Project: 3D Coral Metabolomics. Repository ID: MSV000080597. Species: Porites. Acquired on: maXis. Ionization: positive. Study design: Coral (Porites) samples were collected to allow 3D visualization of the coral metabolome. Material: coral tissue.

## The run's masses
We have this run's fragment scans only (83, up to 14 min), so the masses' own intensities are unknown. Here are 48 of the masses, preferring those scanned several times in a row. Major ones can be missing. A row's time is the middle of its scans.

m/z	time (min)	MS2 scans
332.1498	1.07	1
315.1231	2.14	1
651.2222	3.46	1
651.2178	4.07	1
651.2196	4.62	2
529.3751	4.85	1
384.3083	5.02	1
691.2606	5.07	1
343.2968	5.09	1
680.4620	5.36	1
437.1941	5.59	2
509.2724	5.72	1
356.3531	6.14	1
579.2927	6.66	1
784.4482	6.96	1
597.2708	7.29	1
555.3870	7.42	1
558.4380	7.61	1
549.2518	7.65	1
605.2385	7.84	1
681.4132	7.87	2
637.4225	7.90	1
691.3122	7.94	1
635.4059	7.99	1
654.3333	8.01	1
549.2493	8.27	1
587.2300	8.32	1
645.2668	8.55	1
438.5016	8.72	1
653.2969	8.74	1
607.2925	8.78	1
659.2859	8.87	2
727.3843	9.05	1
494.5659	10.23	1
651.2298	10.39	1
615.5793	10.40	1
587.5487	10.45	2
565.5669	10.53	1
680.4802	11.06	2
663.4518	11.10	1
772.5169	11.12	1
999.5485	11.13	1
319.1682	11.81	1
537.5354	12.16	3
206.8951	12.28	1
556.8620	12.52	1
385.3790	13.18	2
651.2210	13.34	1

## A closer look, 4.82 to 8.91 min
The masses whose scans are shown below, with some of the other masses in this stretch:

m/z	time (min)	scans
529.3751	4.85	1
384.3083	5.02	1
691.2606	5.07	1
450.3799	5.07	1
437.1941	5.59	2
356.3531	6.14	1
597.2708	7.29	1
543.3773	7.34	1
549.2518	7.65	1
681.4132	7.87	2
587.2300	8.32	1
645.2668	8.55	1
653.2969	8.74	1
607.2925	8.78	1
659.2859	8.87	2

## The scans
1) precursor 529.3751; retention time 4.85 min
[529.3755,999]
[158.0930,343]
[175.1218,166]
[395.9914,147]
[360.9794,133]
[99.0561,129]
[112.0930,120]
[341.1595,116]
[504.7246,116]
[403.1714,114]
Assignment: Fragments with one fitting formula: 99.0561 C4H7N2O+. No confident formula. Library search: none.

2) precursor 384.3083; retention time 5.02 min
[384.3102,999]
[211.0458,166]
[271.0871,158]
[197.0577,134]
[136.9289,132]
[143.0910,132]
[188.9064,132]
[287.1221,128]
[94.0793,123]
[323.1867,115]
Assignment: Best ion formula, uncertain: C20H43NNaO4+. This ion alone may not settle the call.

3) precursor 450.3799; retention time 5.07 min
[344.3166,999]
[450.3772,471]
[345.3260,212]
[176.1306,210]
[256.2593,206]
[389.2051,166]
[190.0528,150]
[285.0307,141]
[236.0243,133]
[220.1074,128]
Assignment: Best ion formula, uncertain: C24H52NO6+.

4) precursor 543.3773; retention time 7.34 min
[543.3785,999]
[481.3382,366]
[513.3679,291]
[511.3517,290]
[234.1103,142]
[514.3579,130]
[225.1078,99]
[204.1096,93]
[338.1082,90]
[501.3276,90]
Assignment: Neutral losses: CH2O to 513.3679, CH4O to 511.3517, C3H6 to 501.3276. No confident formula. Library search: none.

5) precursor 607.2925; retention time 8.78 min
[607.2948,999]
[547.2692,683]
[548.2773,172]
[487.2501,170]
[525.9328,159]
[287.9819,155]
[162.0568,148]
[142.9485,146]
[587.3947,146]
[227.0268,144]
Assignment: Best ion formula, uncertain: C36H39N4O5+.

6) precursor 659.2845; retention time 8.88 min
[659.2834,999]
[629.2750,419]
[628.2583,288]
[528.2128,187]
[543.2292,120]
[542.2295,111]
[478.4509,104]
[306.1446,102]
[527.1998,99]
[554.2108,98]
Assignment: Neutral losses: CH2O to 629.2750. No confident formula. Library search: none.

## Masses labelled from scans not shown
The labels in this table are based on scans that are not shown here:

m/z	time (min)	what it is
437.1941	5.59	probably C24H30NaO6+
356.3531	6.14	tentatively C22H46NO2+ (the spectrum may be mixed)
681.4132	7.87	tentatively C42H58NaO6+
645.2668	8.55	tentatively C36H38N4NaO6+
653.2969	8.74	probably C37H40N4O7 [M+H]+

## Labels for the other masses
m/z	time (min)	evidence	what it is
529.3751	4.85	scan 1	no label
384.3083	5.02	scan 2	tentatively C20H43NNaO4+
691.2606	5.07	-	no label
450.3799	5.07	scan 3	tentatively C24H52NO6+
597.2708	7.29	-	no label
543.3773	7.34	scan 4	no label
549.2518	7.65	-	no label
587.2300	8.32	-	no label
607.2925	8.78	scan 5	tentatively C36H39N4O5+
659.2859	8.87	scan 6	no label